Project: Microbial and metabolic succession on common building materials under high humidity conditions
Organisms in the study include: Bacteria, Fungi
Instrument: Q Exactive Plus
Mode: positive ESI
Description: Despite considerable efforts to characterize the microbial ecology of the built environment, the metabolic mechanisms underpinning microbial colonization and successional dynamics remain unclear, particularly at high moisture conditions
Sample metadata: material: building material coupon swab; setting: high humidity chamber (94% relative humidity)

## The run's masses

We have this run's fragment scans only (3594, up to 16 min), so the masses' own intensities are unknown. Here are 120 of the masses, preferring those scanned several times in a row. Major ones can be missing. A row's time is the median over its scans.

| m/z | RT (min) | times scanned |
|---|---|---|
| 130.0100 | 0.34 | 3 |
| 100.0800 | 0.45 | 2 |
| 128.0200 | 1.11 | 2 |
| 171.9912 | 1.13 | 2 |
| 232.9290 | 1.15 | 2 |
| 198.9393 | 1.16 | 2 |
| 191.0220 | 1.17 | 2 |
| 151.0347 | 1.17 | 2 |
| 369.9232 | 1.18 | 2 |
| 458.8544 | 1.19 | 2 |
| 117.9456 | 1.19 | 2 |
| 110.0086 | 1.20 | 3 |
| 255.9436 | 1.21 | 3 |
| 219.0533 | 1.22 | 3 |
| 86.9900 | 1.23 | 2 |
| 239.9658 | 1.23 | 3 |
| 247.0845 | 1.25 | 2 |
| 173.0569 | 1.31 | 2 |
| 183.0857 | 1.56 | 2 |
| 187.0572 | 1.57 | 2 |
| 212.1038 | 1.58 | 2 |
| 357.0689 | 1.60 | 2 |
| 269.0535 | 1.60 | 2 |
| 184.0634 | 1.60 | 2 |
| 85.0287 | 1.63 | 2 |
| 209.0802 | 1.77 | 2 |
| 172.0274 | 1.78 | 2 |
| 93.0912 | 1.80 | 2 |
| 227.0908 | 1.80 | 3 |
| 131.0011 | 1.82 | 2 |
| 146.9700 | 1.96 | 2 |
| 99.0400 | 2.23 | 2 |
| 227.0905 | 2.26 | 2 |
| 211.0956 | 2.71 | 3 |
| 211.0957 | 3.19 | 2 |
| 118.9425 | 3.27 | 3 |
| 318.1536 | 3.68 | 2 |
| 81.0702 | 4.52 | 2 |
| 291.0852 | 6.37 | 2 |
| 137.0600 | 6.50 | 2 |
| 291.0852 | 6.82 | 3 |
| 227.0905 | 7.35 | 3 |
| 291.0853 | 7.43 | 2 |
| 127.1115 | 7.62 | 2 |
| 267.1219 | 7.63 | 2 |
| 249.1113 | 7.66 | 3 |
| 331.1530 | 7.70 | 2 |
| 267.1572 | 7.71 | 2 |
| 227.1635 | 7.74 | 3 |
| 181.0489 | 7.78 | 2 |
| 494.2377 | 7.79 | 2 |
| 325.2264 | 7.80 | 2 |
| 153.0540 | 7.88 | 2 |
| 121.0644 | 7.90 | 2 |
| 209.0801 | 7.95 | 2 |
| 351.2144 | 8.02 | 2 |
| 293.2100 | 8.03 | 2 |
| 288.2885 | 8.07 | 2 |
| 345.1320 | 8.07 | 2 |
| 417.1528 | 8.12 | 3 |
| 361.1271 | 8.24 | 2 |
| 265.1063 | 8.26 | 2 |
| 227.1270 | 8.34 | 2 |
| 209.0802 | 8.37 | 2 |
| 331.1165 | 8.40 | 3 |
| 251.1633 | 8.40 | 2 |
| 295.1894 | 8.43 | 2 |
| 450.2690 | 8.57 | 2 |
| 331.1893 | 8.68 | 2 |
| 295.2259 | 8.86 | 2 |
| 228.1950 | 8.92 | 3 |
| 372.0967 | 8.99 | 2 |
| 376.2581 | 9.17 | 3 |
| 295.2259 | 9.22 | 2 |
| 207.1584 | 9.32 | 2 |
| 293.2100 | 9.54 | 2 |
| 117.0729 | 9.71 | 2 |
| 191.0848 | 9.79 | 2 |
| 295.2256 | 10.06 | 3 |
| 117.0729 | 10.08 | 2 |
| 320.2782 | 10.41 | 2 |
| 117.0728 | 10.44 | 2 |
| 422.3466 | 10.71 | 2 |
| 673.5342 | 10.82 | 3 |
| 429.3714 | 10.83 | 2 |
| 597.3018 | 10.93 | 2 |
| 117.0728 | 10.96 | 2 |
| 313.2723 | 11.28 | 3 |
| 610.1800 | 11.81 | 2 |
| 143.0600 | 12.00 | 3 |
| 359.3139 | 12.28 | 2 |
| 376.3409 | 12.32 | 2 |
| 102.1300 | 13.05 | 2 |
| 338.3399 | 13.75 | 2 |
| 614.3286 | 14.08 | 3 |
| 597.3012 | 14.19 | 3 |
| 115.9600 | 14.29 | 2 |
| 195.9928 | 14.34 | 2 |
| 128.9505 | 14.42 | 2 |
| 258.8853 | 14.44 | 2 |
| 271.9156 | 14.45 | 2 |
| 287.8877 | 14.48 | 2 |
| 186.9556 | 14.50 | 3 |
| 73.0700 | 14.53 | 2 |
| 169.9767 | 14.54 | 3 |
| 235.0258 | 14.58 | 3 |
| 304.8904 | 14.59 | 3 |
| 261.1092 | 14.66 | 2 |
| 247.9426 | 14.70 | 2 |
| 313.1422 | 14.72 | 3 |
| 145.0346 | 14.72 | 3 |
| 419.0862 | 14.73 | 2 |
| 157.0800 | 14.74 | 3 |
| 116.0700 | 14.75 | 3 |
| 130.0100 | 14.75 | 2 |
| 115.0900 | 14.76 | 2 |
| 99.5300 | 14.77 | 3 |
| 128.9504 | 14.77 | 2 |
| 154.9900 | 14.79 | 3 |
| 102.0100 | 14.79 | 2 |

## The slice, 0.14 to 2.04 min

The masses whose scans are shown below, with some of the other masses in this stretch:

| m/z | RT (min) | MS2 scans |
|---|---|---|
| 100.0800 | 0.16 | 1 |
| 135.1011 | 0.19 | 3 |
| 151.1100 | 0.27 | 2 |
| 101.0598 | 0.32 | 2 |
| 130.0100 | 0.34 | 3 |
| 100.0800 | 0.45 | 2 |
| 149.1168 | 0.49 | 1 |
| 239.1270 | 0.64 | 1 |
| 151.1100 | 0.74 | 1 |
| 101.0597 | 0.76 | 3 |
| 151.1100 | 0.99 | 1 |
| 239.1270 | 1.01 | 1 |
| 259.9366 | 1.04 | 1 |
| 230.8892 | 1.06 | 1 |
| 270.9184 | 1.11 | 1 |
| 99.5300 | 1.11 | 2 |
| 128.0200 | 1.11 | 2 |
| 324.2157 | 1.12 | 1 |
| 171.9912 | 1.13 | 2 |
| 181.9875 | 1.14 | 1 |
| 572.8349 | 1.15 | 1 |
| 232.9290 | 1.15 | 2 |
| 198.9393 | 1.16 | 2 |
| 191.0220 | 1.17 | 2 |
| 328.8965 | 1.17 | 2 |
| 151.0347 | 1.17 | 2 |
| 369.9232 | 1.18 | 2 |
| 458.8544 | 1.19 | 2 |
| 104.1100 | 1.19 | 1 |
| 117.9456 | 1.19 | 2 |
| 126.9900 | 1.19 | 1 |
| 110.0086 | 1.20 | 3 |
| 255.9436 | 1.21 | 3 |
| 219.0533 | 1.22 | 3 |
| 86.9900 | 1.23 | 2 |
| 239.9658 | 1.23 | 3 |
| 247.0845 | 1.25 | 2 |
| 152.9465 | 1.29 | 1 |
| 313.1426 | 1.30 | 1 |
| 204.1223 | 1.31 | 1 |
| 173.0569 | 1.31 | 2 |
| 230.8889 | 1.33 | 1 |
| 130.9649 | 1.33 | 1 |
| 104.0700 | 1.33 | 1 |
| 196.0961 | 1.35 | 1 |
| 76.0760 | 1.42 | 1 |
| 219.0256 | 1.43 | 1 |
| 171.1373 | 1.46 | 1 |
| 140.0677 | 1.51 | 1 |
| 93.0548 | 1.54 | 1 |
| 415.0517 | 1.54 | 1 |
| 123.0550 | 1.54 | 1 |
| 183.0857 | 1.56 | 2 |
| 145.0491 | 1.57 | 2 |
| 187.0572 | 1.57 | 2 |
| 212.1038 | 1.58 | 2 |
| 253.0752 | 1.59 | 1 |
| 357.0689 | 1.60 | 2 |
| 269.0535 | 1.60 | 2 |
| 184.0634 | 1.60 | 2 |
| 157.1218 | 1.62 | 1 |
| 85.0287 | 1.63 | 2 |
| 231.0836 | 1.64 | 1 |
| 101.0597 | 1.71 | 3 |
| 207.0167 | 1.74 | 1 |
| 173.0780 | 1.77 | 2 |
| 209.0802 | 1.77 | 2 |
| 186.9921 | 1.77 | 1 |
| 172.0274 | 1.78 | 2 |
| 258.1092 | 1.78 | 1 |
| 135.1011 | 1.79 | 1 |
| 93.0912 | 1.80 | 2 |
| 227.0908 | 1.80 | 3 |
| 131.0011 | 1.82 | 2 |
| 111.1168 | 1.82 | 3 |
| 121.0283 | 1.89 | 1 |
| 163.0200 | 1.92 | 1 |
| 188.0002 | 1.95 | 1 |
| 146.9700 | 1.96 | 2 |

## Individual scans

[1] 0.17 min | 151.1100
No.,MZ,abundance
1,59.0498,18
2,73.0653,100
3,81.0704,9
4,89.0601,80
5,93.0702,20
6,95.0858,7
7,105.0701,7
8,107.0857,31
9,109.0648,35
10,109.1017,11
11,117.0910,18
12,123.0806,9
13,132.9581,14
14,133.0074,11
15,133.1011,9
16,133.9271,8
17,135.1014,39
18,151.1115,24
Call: Assigned product ions: 109.0648 C7H9O+, 73.0653 C4H9O+. Composition C10H15O+; not identified further. Estimated probability 0.92.

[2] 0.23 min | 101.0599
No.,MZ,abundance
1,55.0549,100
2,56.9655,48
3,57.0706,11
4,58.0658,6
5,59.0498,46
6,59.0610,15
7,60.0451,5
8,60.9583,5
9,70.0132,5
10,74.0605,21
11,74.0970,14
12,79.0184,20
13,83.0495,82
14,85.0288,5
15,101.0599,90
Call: Assigned product ions: 83.0495 C5H7O+, 55.0549 C4H7+. C5H9O2+; most likely C5H8O2 as [M+H]+. No structure assigned. Estimated probability 0.99.
Candidates for C5H8O2 [M+H]+, with the chance of each: Acetylacetone, CC(=O)CC(C)=O (0.19) | 4-Oxopentanal, CC(=O)CCC=O (0.10) | Glutaraldehyde, O=CCCCC=O (0.09) | not listed (0.62)

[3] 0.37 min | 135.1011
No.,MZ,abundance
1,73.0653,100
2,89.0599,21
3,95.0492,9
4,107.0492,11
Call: Fragment formulas: 89.0599 C4H9O2+, 73.0653 C4H9O+. Composition C6H15O3+; not identified further. Estimated probability 1.00. Class: Organooxygen compounds.

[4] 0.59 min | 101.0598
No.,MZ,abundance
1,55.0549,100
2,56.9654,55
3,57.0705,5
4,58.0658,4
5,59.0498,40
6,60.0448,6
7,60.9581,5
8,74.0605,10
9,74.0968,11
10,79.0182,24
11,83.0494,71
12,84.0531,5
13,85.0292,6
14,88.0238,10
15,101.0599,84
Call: Composition C5H9O2+; not identified further. Possibly formed in the source. Estimated probability 1.00.

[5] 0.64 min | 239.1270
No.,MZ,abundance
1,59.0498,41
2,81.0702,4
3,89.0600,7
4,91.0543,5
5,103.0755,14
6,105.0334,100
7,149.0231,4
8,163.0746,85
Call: Fragment formulas: 163.0746 C10H11O2+, 105.0334 C7H5O+, 103.0755 C5H11O2+, 59.0498 C3H7O+. C13H19O4+; most likely C13H18O4 as [M+H]+. No structure assigned. Estimated probability 0.99.
Candidates for C13H18O4 [M+H]+, with the chance of each: 2-[2-(2-methoxyethoxy)ethoxy]-1-phenylethanone, COCCOCCOCC(=O)c1ccccc1 (0.14) | 1-(2-hydroxypropoxy)propan-2-yl benzoate, CC(O)COCC(C)OC(=O)c1ccccc1 (0.09) | not listed (0.77)

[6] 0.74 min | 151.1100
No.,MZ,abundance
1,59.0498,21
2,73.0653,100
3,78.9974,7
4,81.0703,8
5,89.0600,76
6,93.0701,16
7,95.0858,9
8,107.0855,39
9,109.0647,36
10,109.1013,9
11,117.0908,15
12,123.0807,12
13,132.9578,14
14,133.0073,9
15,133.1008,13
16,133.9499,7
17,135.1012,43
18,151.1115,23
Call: Fragments: 109.0647 C7H9O+, 107.0855 C8H11+, 73.0653 C4H9O+. Composition C10H15O+; not identified further. Estimated probability 0.92.

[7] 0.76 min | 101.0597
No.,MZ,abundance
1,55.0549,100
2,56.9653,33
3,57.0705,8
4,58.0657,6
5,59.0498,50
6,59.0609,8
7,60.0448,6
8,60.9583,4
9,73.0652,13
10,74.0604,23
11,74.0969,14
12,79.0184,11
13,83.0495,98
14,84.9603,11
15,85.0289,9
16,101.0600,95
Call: Peaks explained: 83.0495 C5H7O+, 73.0652 C4H9O+, 59.0498 C3H7O+, 55.0549 C4H7+. Composition C5H9O2+; not identified further. Possibly formed in the source. Estimated probability 1.00.

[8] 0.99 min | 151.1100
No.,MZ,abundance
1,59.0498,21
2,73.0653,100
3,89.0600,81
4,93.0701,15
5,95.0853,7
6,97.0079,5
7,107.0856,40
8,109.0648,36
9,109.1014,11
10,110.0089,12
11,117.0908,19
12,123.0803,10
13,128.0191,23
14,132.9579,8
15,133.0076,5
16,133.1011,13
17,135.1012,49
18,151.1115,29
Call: Fragments: 107.0856 C8H11+, 73.0653 C4H9O+. Composition C10H15O+; not identified further. Estimated probability 0.92.

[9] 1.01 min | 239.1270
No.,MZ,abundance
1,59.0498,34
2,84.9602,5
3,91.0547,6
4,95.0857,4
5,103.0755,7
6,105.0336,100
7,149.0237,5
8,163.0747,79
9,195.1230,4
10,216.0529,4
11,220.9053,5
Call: Assigned ions: 163.0747 C10H11O2+, 105.0336 C7H5O+, 103.0755 C5H11O2+, 95.0857 C7H11+, 91.0547 C7H7+, 59.0498 C3H7O+. C13H19O4+; most likely C13H18O4 as [M+H]+. No structure assigned. Estimated probability 0.98.
Candidates for C13H18O4 [M+H]+, with the chance of each: 2-[2-(2-methoxyethoxy)ethoxy]-1-phenylethanone, COCCOCCOCC(=O)c1ccccc1 (0.14) | 1-(2-hydroxypropoxy)propan-2-yl benzoate, CC(O)COCC(C)OC(=O)c1ccccc1 (0.09) | not listed (0.77)

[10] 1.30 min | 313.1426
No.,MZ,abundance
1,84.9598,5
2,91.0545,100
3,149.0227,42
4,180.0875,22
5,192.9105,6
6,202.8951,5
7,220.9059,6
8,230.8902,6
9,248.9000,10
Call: Assigned ions: 149.0227 C8H5O3+, 91.0545 C7H7+. [M+H]+ of C19H20O4: Benzyl butyl phthalate, CCCCOC(=O)c1ccccc1C(=O)OCc1ccccc1, or an isomer much like it. Estimated probability 0.96. Class: Benzene and substituted derivatives.
Candidates for C19H20O4 [M+H]+, with the chance of each: Benzyl butyl phthalate, CCCCOC(=O)c1ccccc1C(=O)OCc1ccccc1 (0.46) | not listed (0.54)

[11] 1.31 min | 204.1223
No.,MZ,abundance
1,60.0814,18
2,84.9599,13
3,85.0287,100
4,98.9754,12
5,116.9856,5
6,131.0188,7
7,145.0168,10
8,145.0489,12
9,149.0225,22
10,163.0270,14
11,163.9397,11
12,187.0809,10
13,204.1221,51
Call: Peaks explained: 145.0489 C6H9O4+, 85.0287 C4H5O2+, 60.0814 C3H10N+. Composition C9H18NO4+; not identified further. Estimated probability 1.00. Class: Fatty Acyls.

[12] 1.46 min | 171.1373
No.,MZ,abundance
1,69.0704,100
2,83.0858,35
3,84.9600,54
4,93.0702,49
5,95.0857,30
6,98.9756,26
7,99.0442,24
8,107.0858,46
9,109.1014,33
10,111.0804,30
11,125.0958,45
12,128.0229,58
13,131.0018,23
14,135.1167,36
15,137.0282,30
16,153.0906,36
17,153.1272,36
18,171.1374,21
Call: Fragment formulas: 153.1272 C10H17O+, 135.1167 C10H15+, 125.0958 C8H13O+, 107.0858 C8H11+, 93.0702 C7H9+, 69.0704 C5H9+. C10H19O2+; most likely C10H18O2 as [M+H]+. No structure assigned. Estimated probability 0.97.

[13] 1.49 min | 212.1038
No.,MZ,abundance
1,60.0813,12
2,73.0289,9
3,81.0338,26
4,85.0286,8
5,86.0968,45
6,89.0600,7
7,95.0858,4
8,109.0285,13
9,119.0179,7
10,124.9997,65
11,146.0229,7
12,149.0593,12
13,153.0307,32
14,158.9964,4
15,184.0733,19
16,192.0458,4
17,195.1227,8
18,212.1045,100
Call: Composition C7H19NO4P+; not identified further. Estimated probability 0.96.
Candidates for C7H19NO4P [M]+, with the chance of each: 2-[ethoxy(hydroxy)phosphoryl]oxyethyl-trimethylazanium, CCOP(=O)(O)OCC[N+](C)(C)C (0.32) | not listed (0.68)

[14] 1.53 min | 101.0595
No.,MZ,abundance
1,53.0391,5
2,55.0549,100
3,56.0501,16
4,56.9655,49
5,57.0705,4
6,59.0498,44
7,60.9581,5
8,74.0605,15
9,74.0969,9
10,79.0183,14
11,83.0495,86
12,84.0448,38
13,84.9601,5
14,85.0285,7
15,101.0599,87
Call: Peaks explained: 85.0285 C4H5O2+, 83.0495 C5H7O+, 59.0498 C3H7O+, 55.0549 C4H7+. C5H9O2+; most likely C5H8O2 as [M+H]+. No structure assigned. Estimated probability 0.98.
Candidates for C5H8O2 [M+H]+, with the chance of each: Acetylacetone, CC(=O)CC(C)=O (0.35) | 4-Oxopentanal, CC(=O)CCC=O (0.10) | Glutaraldehyde, O=CCCCC=O (0.09) | not listed (0.46)

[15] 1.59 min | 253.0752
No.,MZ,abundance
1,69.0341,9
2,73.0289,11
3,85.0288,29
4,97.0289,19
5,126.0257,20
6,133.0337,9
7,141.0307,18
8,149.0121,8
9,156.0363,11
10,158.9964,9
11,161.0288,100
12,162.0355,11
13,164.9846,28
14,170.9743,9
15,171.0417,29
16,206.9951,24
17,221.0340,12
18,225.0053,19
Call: Low-mass fragments fit 97.0289 C5H5O2+, 85.0288 C4H5O2+, 73.0289 C3H5O2+, 69.0341 C4H5O+. Ranked ion formulas (unconfirmed): C10H13N4O2S+, score 0.11. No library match.

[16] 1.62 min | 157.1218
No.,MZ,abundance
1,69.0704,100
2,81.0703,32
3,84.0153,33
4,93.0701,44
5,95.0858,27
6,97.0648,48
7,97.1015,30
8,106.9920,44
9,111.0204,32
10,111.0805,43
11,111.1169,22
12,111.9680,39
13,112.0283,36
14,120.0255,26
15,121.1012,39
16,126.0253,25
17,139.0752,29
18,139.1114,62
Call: Assigned ions: 139.1114 C9H15O+, 69.0704 C5H9+. C9H17O2+; most likely C9H16O2 as [M+H]+. No structure assigned. Estimated probability 0.93.
Candidates for C9H16O2 [M+H]+, with the chance of each: Delta-nonalactone, CCCCC1CCCC(=O)O1 (0.11) | Hept-trans-2-en-1-yl acetate, CCCCC=CCOC(C)=O (0.07) | Allyl hexanoate, C=CCOC(=O)CCCCC (0.07) | hex-2-en-1-yl propanoate, CCCC=CCOC(=O)CC (0.04) | not listed (0.71)

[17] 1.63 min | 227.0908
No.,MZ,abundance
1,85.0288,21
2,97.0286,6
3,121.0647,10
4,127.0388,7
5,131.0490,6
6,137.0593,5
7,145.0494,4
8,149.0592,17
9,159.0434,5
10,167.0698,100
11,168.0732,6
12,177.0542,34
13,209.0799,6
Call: Peaks explained: 177.0542 C10H9O3+, 167.0698 C9H11O3+, 85.0288 C4H5O2+. C11H15O5+; most likely C11H14O5 as [M+H]+. No structure assigned. Estimated probability 0.96.

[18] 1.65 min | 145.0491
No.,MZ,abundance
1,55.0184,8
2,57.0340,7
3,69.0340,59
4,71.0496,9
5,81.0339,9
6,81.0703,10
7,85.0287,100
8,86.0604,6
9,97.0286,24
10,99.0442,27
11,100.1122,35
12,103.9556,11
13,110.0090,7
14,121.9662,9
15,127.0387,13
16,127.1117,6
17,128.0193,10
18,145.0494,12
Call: Assigned product ions: 99.0442 C5H7O2+, 97.0286 C5H5O2+, 85.0287 C4H5O2+, 69.0340 C4H5O+. Composition C6H9O4+; not identified further. Possibly formed in the source. Estimated probability 1.00.

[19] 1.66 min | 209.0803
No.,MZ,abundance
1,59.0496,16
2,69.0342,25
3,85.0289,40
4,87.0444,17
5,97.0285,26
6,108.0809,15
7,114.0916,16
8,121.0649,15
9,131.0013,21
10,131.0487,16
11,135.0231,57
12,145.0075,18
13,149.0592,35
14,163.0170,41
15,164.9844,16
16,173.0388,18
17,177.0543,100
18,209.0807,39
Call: Comes out with scan 17, and together they fit one molecule, C11H14O5, as [M+H]+ there and [M+H-H2O]+ here. That would make the ion C11H13O4+.

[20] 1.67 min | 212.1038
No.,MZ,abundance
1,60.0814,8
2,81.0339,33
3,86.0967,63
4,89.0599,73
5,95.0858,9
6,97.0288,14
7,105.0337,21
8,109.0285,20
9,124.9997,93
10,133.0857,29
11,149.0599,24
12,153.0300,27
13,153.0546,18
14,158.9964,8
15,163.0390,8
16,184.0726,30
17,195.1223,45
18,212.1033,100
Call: Composition C7H19NO4P+; not identified further. Estimated probability 0.96.
Candidates for C7H19NO4P [M]+, with the chance of each: 2-[ethoxy(hydroxy)phosphoryl]oxyethyl-trimethylazanium, CCOP(=O)(O)OCC[N+](C)(C)C (0.32) | not listed (0.68)

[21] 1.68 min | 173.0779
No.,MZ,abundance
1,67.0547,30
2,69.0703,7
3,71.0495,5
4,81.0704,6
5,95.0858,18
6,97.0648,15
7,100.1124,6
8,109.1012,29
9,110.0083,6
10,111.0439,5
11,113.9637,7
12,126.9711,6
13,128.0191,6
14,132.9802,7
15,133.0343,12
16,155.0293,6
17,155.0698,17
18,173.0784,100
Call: Ion formula probably C6H14NaO4+. A better scan would help confirm this.

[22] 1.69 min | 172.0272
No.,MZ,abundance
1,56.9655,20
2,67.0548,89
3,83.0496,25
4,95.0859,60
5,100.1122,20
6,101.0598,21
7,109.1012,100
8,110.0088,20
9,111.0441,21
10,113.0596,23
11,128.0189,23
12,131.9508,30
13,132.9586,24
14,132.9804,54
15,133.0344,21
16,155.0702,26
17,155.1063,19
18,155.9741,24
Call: Low-mass fragments fit 111.0441 C6H7O2+, 83.0496 C5H7O+, 67.0548 C5H7+. No formula scored well. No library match.

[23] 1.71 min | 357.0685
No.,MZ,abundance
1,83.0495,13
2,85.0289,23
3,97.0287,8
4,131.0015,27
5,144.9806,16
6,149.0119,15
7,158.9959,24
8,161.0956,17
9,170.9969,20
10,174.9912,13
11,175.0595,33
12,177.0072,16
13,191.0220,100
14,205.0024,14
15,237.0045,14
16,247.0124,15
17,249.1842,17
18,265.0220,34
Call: Precursor loses C6H12O6 to 177.0072. Low-mass fragments fit 97.0287 C5H5O2+, 85.0289 C4H5O2+, 83.0495 C5H7O+. No formula scored well. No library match.

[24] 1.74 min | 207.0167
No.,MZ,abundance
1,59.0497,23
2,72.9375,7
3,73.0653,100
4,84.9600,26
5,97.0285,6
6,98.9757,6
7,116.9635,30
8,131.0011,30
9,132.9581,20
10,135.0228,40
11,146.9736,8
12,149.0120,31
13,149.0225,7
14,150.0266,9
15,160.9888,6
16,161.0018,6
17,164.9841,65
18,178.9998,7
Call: Low-mass fragments fit 97.0285 C5H5O2+, 59.0497 C3H7O+. No formula scored well. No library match.

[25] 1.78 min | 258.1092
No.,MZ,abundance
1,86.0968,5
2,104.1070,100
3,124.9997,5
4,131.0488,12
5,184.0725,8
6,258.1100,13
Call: Fragment formulas: 184.0725 C5H15NO4P+, 124.9997 C2H6O4P+, 104.1070 C5H14NO+. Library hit: Glycero-3-phosphocholine; C8H20NO6P; [M+H]+; C[N+](C)(C)CCOP(=O)([O-])OCC(O)CO. Compound class: Lipids and lipid-like molecules / Glycerophospholipids.

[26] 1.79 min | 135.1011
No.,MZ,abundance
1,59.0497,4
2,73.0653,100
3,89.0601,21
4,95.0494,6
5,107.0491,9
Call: Peaks explained: 89.0601 C4H9O2+, 73.0653 C4H9O+, 59.0497 C3H7O+. Composition C6H15O3+; not identified further. Estimated probability 1.00. Class: Organooxygen compounds.

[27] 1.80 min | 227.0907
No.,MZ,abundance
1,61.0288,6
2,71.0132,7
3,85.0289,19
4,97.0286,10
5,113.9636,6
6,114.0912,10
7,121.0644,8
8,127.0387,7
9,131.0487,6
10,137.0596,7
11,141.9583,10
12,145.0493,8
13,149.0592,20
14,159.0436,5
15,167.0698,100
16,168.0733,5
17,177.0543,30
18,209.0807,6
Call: Fragments: 177.0543 C10H9O3+, 167.0698 C9H11O3+. C11H15O5+; most likely C11H14O5 as [M+H]+. No structure assigned. Estimated probability 0.97.

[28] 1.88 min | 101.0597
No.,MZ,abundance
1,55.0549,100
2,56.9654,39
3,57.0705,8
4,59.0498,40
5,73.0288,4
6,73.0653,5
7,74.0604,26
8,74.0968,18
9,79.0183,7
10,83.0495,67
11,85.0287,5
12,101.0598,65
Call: Fragments: 85.0287 C4H5O2+, 83.0495 C5H7O+, 73.0653 C4H9O+, 59.0498 C3H7O+, 57.0705 C4H9+, 55.0549 C4H7+. Composition C5H9O2+; not identified further. Possibly formed in the source. Estimated probability 1.00.

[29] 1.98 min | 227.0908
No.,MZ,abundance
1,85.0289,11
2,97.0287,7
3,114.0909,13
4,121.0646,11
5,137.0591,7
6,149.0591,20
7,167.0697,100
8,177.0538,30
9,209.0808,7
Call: Fragment formulas: 177.0538 C10H9O3+, 167.0697 C9H11O3+, 149.0591 C9H9O2+, 121.0646 C8H9O+, 97.0287 C5H5O2+, 85.0289 C4H5O2+. C11H15O5+; most likely C11H14O5 as [M+H]+. No structure assigned. Estimated probability 0.97.

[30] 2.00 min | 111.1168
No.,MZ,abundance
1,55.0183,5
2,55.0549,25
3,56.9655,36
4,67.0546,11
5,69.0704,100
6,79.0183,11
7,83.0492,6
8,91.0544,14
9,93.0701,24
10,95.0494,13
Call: Assigned ions: 69.0704 C5H9+, 67.0546 C5H7+, 55.0549 C4H7+. Composition C8H15+; not identified further. Estimated probability 1.00.

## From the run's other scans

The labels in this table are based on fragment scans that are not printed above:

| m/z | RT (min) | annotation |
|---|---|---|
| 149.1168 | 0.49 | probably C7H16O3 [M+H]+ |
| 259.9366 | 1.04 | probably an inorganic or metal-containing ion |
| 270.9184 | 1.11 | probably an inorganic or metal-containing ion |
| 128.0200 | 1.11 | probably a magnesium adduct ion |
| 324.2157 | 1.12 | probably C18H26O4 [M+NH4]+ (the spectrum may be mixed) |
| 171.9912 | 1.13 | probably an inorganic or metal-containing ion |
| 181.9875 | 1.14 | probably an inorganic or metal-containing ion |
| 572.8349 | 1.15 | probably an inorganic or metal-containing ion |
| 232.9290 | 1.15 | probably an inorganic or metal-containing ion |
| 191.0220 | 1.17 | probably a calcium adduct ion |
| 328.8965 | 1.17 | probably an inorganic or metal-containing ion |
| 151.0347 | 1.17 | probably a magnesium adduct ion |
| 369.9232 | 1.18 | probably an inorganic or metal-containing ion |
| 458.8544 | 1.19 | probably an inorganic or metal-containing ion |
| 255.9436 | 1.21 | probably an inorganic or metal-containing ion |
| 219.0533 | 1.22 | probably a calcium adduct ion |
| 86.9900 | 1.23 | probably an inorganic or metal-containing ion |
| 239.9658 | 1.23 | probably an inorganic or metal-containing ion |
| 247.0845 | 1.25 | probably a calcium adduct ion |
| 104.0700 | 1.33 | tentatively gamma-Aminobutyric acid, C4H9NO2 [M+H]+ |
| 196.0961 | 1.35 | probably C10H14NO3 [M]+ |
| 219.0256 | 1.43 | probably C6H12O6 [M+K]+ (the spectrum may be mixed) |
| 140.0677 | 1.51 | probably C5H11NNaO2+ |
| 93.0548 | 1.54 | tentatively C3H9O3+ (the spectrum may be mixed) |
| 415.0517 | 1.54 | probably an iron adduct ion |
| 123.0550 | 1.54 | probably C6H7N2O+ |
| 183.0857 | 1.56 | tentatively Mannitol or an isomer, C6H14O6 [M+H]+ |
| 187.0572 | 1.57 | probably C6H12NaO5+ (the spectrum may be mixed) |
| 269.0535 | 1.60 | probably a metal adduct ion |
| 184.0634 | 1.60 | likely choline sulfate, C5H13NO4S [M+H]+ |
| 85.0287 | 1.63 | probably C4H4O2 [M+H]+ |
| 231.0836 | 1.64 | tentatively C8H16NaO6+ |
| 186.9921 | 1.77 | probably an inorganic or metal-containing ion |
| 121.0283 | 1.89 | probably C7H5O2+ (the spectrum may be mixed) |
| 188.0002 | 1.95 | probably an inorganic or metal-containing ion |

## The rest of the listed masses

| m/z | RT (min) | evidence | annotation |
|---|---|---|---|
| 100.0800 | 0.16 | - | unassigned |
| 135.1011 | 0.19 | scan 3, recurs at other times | C6H15O3+ (perhaps background, or a peak's tail) |
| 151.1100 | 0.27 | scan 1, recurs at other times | C10H15O+ (perhaps background, or a peak's tail) |
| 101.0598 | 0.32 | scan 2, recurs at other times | probably C5H8O2 [M+H]+ (perhaps background, or a peak's tail) |
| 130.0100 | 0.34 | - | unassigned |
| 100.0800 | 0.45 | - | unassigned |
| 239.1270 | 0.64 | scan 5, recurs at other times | probably C13H18O4 [M+H]+ (perhaps background, or a peak's tail) |
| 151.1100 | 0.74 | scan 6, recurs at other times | C10H15O+ (perhaps background, or a peak's tail) |
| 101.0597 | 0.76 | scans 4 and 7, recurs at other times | C5H9O2+ (perhaps background, or a peak's tail) |
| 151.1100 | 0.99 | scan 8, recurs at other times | C10H15O+ (perhaps background, or a peak's tail) |
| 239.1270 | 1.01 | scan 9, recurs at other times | probably C13H18O4 [M+H]+ (perhaps background, or a peak's tail) |
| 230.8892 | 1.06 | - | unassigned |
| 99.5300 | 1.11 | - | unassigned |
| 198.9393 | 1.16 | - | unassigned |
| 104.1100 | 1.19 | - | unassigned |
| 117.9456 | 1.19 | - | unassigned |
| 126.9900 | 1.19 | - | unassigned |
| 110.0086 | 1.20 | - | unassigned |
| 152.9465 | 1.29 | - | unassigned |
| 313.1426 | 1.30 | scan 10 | Benzyl butyl phthalate or an isomer, C19H20O4 [M+H]+, usually a lab contaminant |
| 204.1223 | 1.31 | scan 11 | C9H18NO4+ |
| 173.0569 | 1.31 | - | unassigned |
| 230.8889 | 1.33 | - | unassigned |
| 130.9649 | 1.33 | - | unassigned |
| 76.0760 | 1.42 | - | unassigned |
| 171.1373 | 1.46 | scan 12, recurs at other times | probably C10H18O2 [M+H]+ (perhaps background, or a peak's tail) |
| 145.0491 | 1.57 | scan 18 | C6H9O4+ |
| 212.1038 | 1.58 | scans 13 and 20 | C7H19NO4P+ |
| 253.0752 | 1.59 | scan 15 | unassigned |
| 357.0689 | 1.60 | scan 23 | unassigned |
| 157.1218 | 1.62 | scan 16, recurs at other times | probably C9H16O2 [M+H]+ (perhaps background, or a peak's tail) |
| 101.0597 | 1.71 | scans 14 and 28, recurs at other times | probably C5H8O2 [M+H]+ (perhaps background, or a peak's tail) |
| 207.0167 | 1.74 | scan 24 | unassigned |
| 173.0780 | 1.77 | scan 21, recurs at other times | tentatively C6H14NaO4+ (perhaps background, or a peak's tail) |
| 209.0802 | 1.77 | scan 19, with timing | probably [M+H-H2O]+ of the molecule that gives 227.0908 (C11H14O5) |
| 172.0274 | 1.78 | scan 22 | unassigned |
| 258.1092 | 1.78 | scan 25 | putatively Glycero-3-phosphocholine, C8H20NO6P [M+H]+ |
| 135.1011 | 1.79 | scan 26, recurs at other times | C6H15O3+ (perhaps background, or a peak's tail) |
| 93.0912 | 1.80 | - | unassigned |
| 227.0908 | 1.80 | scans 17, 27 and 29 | probably C11H14O5 [M+H]+ |
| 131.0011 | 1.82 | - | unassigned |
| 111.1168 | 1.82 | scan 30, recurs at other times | C8H15+ (perhaps background, or a peak's tail) |
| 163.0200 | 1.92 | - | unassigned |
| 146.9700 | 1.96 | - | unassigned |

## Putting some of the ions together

- At 1.80 min, 2 masses probably come from one molecule, C11H14O5: 227.0908 [M+H]+ and 209.0802 [M+H-H2O]+.